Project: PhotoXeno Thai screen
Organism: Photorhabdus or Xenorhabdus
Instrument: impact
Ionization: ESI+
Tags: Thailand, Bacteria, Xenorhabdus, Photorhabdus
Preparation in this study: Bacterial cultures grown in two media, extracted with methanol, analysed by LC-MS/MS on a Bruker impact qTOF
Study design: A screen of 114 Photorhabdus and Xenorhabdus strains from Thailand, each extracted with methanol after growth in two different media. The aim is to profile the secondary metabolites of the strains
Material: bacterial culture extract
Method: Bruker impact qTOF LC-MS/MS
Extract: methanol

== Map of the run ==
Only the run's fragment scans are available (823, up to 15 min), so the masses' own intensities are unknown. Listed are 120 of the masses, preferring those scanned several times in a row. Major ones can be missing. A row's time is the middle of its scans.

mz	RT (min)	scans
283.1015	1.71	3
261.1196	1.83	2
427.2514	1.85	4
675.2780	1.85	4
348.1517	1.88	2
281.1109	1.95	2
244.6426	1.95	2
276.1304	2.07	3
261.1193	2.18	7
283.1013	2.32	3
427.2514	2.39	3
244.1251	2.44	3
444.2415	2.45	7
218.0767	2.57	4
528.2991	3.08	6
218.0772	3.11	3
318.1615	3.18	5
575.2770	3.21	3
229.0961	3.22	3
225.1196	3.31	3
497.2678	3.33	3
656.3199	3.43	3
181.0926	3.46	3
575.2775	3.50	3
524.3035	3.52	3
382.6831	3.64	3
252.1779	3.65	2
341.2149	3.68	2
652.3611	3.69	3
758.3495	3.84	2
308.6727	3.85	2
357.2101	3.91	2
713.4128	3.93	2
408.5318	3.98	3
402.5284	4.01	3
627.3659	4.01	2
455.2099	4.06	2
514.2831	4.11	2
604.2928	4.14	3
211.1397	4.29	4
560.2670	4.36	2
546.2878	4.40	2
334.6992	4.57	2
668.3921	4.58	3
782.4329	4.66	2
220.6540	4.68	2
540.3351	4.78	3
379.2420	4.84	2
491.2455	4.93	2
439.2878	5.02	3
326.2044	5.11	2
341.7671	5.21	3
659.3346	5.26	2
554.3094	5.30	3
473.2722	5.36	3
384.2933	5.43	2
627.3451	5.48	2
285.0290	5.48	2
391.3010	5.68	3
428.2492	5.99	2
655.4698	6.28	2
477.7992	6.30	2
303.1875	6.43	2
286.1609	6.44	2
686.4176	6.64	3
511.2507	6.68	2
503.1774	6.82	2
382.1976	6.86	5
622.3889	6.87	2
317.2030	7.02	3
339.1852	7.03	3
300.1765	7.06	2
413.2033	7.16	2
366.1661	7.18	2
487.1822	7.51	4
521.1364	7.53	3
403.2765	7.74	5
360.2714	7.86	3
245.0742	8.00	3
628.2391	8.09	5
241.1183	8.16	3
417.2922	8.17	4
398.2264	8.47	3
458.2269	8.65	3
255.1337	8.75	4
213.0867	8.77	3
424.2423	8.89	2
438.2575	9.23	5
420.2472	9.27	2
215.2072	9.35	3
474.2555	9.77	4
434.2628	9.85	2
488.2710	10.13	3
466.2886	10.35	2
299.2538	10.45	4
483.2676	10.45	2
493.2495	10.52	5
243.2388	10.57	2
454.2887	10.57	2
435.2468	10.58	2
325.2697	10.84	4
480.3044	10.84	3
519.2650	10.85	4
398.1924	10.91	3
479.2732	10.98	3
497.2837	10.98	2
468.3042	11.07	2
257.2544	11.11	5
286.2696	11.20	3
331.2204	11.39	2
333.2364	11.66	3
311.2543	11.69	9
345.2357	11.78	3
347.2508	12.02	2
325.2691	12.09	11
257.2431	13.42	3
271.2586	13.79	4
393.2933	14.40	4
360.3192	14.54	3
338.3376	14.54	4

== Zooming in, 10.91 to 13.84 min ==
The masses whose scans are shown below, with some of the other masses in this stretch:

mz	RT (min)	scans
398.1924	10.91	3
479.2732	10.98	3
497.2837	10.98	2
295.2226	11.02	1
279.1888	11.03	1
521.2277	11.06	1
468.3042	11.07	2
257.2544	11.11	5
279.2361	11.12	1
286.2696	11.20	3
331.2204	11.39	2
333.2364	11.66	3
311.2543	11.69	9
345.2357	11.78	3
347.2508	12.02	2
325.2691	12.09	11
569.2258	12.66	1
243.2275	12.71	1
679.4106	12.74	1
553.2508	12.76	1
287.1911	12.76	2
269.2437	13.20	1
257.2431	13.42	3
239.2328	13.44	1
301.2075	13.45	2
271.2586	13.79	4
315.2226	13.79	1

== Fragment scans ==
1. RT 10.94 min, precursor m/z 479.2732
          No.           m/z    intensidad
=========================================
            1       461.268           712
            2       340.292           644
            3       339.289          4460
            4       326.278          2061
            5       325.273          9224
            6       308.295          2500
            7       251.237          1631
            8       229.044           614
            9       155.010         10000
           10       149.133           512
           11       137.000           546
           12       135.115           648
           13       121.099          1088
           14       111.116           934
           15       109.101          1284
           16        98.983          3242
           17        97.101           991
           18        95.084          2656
Ion formula probably C23H44O8P+. Likely class: Glycerophospholipids.
Assigned peaks:
95.084: C7H11+
97.101: C7H13+
98.983: H4O4P+
109.101: C8H13+
111.116: C8H15+
121.099: C9H13+
135.115: C10H15+
137.000: C3H6O4P+
149.133: C11H17+
155.010: C3H8O5P+
229.044: C6H14O7P+
251.237: C17H31O+
325.273: C20H37O3+
339.289: C21H39O3+
461.268: C23H42O7P+ (loss of H2O)

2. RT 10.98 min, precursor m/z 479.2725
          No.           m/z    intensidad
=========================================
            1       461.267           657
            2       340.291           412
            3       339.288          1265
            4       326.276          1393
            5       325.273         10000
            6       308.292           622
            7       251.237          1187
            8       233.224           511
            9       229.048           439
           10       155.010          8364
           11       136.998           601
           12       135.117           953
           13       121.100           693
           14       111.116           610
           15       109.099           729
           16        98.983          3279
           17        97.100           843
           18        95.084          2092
Ion formula probably C23H44O8P+. Likely class: Glycerophospholipids.
Assigned peaks:
95.084: C7H11+
97.100: C7H13+
98.983: H4O4P+
109.099: C8H13+
111.116: C8H15+
121.100: C9H13+
135.117: C10H15+
136.998: C3H6O4P+
155.010: C3H8O5P+
233.224: C17H29+
251.237: C17H31O+
325.273: C20H37O3+
339.288: C21H39O3+
461.267: C23H42O7P+ (loss of H2O)

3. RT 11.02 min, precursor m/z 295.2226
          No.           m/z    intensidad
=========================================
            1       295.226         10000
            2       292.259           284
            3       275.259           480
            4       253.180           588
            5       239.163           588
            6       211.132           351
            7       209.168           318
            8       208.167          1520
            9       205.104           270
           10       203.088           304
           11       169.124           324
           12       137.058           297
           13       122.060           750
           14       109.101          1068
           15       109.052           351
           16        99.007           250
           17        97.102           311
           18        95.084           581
Ion formula probably C18H31O3+. This scan alone may not settle the call.

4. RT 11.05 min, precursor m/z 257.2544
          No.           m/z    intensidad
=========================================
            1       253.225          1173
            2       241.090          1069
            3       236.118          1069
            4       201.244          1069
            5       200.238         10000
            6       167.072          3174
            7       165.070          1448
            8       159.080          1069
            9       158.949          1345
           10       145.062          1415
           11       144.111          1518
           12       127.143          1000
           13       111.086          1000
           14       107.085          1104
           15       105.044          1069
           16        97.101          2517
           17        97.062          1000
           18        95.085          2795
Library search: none. No formula scored well.

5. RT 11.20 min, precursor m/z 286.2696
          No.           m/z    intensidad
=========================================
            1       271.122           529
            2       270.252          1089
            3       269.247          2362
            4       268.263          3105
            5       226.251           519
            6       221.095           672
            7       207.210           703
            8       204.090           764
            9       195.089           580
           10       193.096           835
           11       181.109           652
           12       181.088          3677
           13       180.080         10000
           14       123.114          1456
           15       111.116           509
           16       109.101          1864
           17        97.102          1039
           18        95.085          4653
Ion formula probably C17H36NO2+. Much of the strong signal is not assigned to this ion.

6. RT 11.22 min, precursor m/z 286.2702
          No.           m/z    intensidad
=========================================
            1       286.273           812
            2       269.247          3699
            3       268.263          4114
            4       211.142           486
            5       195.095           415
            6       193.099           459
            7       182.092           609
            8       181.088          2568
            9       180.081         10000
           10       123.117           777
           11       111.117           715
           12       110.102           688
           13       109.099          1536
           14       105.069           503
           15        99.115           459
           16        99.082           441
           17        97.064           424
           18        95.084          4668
Ion formula probably C17H36NO2+.
Assigned peaks:
95.084: C7H11+
97.064: C6H9O+
99.115: C7H15+
105.069: C8H9+
109.099: C8H13+
111.117: C8H15+
123.117: C9H15+
268.263: C17H34NO+ (loss of H2O)
269.247: C17H33O2+ (loss of NH3)
286.273: C17H36NO2+ (precursor)

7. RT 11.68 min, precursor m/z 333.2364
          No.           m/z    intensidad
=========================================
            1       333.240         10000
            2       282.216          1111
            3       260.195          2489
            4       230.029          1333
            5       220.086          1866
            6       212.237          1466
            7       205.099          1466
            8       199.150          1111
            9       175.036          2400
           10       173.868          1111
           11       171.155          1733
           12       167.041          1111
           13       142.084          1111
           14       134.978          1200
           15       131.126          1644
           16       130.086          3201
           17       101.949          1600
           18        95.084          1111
Ion formula probably C21H33O3+. This scan alone may not settle the call. Much of the strong signal is not assigned to this ion.

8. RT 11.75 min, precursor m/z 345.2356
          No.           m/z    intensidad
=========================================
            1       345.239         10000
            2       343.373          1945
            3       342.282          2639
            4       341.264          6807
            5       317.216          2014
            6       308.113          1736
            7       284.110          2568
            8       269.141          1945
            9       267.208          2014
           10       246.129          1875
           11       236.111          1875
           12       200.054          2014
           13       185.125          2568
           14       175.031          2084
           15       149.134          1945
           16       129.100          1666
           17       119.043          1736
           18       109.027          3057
Ion formula probably C20H34NaO3+. This ion alone may not settle the call. Much of the strong signal is not assigned to this ion.

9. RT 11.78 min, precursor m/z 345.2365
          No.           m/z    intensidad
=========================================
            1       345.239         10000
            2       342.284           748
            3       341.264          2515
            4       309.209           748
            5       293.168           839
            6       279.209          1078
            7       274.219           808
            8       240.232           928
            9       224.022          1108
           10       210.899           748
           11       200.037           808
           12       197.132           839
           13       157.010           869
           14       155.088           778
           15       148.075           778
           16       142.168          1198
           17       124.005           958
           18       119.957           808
Ion formula probably C20H34NaO3+. This ion alone may not settle the call.

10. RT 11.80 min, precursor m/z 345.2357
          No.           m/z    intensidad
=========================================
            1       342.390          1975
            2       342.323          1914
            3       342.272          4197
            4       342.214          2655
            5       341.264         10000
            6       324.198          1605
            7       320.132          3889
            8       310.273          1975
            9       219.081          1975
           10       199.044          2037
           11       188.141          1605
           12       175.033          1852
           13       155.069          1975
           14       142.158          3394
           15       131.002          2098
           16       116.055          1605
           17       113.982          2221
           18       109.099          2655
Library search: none. No formula scored well. Precursor loses C8H13NO5 to 142.158. Fragments with one fitting formula: 142.158 C9H20N+.

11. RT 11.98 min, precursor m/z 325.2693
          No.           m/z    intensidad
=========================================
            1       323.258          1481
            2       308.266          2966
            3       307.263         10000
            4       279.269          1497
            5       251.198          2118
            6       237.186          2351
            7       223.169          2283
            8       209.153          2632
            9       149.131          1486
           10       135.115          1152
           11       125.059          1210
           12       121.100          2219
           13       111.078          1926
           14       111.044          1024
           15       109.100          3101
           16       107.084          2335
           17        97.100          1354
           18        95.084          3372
Ion formula probably C20H37O3+.
Assigned peaks:
95.084: C7H11+
97.100: C7H13+
107.084: C8H11+
109.100: C8H13+
111.044: C6H7O2+
111.078: C7H11O+
121.100: C9H13+
125.059: C7H9O2+
135.115: C10H15+
149.131: C11H17+
209.153: C13H21O2+
223.169: C14H23O2+
237.186: C15H25O2+ (loss of C5H12O)
251.198: C16H27O2+ (loss of C4H10O)
279.269: C19H35O+ (loss of CH2O2)
307.263: C20H35O2+ (loss of H2O)

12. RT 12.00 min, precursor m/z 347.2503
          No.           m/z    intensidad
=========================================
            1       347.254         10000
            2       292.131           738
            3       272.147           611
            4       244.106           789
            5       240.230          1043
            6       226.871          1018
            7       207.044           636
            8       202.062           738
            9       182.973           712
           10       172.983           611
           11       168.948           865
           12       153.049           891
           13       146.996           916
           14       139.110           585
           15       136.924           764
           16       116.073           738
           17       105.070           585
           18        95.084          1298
Ion formula probably C20H36NaO3+. This ion alone may not settle the call.

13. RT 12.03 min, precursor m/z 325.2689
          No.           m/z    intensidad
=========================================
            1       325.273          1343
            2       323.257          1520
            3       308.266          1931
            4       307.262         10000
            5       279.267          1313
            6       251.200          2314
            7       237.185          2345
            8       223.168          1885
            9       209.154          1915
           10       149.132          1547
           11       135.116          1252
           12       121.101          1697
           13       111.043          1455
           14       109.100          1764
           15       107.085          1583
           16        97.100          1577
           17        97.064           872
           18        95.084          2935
Ion formula probably C20H37O3+.
Assigned peaks:
95.084: C7H11+
97.064: C6H9O+
97.100: C7H13+
107.085: C8H11+
109.100: C8H13+
111.043: C6H7O2+
121.101: C9H13+
135.116: C10H15+
149.132: C11H17+
209.154: C13H21O2+
223.168: C14H23O2+
237.185: C15H25O2+ (loss of C5H12O)
251.200: C16H27O2+ (loss of C4H10O)
279.267: C19H35O+ (loss of CH2O2)
307.262: C20H35O2+ (loss of H2O)
325.273: C20H37O3+ (precursor)

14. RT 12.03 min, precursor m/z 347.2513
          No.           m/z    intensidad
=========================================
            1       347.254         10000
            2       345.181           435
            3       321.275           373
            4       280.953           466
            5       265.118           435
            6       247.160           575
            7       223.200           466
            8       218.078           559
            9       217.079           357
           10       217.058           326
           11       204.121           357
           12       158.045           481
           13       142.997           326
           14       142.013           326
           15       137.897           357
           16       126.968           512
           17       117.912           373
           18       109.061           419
Ion formula probably C20H36NaO3+. This ion alone may not settle the call.

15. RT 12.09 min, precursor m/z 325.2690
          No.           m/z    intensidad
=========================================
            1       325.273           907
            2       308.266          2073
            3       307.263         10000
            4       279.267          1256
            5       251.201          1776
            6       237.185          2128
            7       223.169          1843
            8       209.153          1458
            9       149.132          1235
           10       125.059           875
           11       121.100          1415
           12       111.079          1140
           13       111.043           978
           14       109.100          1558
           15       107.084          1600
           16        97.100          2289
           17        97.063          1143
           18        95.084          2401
Ion formula probably C20H37O3+.
Assigned peaks:
95.084: C7H11+
97.063: C6H9O+
97.100: C7H13+
107.084: C8H11+
109.100: C8H13+
111.043: C6H7O2+
111.079: C7H11O+
121.100: C9H13+
125.059: C7H9O2+
149.132: C11H17+
209.153: C13H21O2+
223.169: C14H23O2+
237.185: C15H25O2+ (loss of C5H12O)
251.201: C16H27O2+ (loss of C4H10O)
279.267: C19H35O+ (loss of CH2O2)
307.263: C20H35O2+ (loss of H2O)
325.273: C20H37O3+ (precursor)

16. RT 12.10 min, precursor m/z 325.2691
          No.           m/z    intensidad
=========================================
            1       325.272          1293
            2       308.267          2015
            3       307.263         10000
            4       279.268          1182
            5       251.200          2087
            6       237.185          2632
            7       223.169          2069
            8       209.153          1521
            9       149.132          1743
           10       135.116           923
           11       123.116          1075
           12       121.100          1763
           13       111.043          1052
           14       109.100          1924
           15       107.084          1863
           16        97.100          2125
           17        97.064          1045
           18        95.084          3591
Ion formula probably C20H37O3+.
Assigned peaks:
95.084: C7H11+
97.064: C6H9O+
97.100: C7H13+
107.084: C8H11+
109.100: C8H13+
111.043: C6H7O2+
121.100: C9H13+
123.116: C9H15+
135.116: C10H15+
149.132: C11H17+
209.153: C13H21O2+
223.169: C14H23O2+
237.185: C15H25O2+ (loss of C5H12O)
251.200: C16H27O2+ (loss of C4H10O)
279.268: C19H35O+ (loss of CH2O2)
307.263: C20H35O2+ (loss of H2O)
325.272: C20H37O3+ (precursor)

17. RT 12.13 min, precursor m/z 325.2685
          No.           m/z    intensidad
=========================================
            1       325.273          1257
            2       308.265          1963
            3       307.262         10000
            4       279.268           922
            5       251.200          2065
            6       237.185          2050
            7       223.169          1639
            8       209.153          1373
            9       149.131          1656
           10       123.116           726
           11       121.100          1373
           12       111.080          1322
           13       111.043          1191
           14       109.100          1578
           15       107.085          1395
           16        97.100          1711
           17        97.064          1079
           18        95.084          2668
Ion formula probably C20H37O3+.
Assigned peaks:
95.084: C7H11+
97.064: C6H9O+
97.100: C7H13+
107.085: C8H11+
109.100: C8H13+
111.043: C6H7O2+
111.080: C7H11O+
121.100: C9H13+
123.116: C9H15+
149.131: C11H17+
209.153: C13H21O2+
223.169: C14H23O2+
237.185: C15H25O2+ (loss of C5H12O)
251.200: C16H27O2+ (loss of C4H10O)
279.268: C19H35O+ (loss of CH2O2)
307.262: C20H35O2+ (loss of H2O)
325.273: C20H37O3+ (precursor)

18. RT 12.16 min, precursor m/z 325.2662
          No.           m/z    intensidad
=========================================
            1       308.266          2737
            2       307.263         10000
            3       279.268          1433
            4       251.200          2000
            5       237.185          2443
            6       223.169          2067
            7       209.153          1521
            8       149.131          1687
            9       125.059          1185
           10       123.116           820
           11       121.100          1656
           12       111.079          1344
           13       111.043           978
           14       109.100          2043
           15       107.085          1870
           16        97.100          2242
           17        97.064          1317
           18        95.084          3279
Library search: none. No formula scored well. Fragments with one fitting formula: 97.100 C7H13+.

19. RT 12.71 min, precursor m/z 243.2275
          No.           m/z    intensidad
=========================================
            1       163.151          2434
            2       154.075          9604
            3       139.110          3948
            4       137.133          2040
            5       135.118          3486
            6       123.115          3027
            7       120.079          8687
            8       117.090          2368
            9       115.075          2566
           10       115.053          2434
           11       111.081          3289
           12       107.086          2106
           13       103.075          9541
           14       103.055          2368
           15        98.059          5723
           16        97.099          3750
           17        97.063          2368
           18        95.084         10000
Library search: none. No formula scored well.

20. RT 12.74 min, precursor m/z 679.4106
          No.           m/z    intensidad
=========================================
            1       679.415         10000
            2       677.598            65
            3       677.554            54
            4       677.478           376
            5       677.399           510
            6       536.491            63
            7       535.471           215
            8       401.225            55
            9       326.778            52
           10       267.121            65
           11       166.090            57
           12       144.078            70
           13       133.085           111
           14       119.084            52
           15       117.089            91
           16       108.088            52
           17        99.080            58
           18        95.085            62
Ion formula probably C39H60NaO8+. This scan alone may not settle the call.

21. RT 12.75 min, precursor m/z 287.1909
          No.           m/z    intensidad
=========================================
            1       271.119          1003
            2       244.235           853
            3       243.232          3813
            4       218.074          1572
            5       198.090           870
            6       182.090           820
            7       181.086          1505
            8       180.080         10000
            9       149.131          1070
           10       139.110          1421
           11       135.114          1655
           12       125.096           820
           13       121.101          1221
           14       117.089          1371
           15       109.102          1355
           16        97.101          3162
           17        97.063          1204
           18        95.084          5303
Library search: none. No formula scored well. Fragments with one fitting formula: 109.102 C8H13+, 97.101 C7H13+.

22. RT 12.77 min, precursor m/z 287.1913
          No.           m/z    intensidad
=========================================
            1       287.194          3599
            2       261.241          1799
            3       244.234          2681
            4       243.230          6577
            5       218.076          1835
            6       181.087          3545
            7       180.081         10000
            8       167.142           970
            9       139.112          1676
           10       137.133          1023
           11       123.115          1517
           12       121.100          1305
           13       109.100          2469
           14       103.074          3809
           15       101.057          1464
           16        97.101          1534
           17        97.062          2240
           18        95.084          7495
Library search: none. No formula scored well. Fragments with one fitting formula: 137.133 C10H17+, 97.101 C7H13+.

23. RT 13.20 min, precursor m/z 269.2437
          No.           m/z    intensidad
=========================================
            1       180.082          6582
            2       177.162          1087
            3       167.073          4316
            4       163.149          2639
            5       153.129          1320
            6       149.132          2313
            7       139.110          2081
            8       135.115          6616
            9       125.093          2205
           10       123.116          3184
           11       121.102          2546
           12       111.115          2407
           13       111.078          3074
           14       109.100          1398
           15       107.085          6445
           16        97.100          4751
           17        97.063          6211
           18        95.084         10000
Ion formula probably C17H33O2+.
Assigned peaks:
95.084: C7H11+
97.063: C6H9O+
97.100: C7H13+
107.085: C8H11+
109.100: C8H13+
111.078: C7H11O+
111.115: C8H15+
121.102: C9H13+
123.116: C9H15+
135.115: C10H15+
139.110: C9H15O+

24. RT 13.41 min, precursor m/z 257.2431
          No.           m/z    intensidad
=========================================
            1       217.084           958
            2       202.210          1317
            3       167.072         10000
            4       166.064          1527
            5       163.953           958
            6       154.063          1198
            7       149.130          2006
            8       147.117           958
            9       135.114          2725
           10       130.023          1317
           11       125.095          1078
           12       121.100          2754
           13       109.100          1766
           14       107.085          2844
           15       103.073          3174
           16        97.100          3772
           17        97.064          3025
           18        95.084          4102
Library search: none. No formula scored well. Fragments with one fitting formula: 97.100 C7H13+.

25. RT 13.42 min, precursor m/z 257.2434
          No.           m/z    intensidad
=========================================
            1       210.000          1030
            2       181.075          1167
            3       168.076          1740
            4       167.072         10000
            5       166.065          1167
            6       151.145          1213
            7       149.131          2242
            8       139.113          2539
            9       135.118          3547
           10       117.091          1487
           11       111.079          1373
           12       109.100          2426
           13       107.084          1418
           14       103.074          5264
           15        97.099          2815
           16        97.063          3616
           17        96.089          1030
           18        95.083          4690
Ion formula probably C16H33O2+.
Assigned peaks:
97.063: C6H9O+
97.099: C7H13+
103.074: C5H11O2+
107.084: C8H11+
109.100: C8H13+
111.079: C7H11O+
117.091: C6H13O2+
135.118: C10H15+
139.113: C9H15O+
Candidates for C16H32O2 [M+H]+, with the chance of each:
Methyl pentadecanoate, CCCCCCCCCCCCCCC(=O)OC 0.47
other 0.53

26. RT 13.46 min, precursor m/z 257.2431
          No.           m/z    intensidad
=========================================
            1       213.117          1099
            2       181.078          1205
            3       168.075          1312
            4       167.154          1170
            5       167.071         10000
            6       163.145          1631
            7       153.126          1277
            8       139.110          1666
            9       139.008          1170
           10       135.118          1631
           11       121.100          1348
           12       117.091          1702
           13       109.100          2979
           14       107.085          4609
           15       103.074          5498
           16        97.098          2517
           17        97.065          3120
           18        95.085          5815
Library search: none. No formula scored well.

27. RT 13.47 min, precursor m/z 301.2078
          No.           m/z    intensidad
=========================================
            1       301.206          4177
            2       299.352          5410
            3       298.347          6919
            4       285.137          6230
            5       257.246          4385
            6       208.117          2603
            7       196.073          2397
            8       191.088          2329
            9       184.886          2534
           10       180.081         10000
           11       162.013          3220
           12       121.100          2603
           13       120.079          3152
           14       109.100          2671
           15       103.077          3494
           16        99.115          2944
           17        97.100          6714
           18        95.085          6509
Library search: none. No formula scored well. Fragments with one fitting formula: 99.115 C7H15+, 97.100 C7H13+.

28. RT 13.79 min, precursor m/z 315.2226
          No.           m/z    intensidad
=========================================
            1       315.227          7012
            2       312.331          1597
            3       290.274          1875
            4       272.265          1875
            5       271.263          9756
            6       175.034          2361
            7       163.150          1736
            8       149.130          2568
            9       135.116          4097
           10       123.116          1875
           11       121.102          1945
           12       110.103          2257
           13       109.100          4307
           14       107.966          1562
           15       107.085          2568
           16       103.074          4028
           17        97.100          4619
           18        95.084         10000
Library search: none. No formula scored well. Fragments with one fitting formula: 121.102 C9H13+, 97.100 C7H13+.

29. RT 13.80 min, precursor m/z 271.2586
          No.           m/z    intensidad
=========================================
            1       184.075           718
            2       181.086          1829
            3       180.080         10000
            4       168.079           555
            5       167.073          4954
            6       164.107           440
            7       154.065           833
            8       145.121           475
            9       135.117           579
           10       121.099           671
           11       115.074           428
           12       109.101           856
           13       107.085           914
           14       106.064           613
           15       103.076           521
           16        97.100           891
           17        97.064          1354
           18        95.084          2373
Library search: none. No formula scored well. Fragments with one fitting formula: 97.100 C7H13+.

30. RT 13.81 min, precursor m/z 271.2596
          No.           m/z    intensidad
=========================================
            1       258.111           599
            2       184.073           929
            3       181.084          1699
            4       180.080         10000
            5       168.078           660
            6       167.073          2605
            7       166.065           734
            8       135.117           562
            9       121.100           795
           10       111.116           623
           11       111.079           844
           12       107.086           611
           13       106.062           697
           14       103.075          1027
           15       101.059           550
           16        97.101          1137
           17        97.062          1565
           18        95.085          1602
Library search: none. No formula scored well. Fragments with one fitting formula: 111.116 C8H15+.

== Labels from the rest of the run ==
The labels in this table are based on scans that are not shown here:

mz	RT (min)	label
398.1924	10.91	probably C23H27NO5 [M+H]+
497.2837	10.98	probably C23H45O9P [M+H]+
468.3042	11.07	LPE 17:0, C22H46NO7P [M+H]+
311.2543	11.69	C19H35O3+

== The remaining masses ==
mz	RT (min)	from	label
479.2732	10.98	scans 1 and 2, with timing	probably [M+H-H2O]+ of the molecule that gives 497.2837 (C23H45O9P)
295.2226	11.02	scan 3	tentatively C18H31O3+
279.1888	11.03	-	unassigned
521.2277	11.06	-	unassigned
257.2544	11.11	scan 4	unassigned
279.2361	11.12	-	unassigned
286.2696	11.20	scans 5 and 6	tentatively C17H36NO2+ (the spectrum may be mixed)
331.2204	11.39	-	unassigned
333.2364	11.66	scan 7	tentatively C21H33O3+ (the spectrum may be mixed)
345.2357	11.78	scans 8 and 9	tentatively C20H34NaO3+ (the spectrum may be mixed)
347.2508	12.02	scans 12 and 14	tentatively C20H36NaO3+
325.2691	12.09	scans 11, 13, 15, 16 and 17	tentatively C20H37O3+
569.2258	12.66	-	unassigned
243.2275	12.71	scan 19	unassigned
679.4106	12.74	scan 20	tentatively C39H60NaO8+
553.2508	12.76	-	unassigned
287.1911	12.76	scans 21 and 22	unassigned
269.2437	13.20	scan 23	tentatively C17H33O2+
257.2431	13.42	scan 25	tentatively C16H33O2+
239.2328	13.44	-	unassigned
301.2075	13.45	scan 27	unassigned
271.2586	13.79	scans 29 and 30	unassigned
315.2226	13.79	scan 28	unassigned

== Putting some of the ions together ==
- At 10.98 min, 2 masses probably come from one molecule, C23H45O9P: 497.2837 [M+H]+ and 479.2732 [M+H-H2O]+.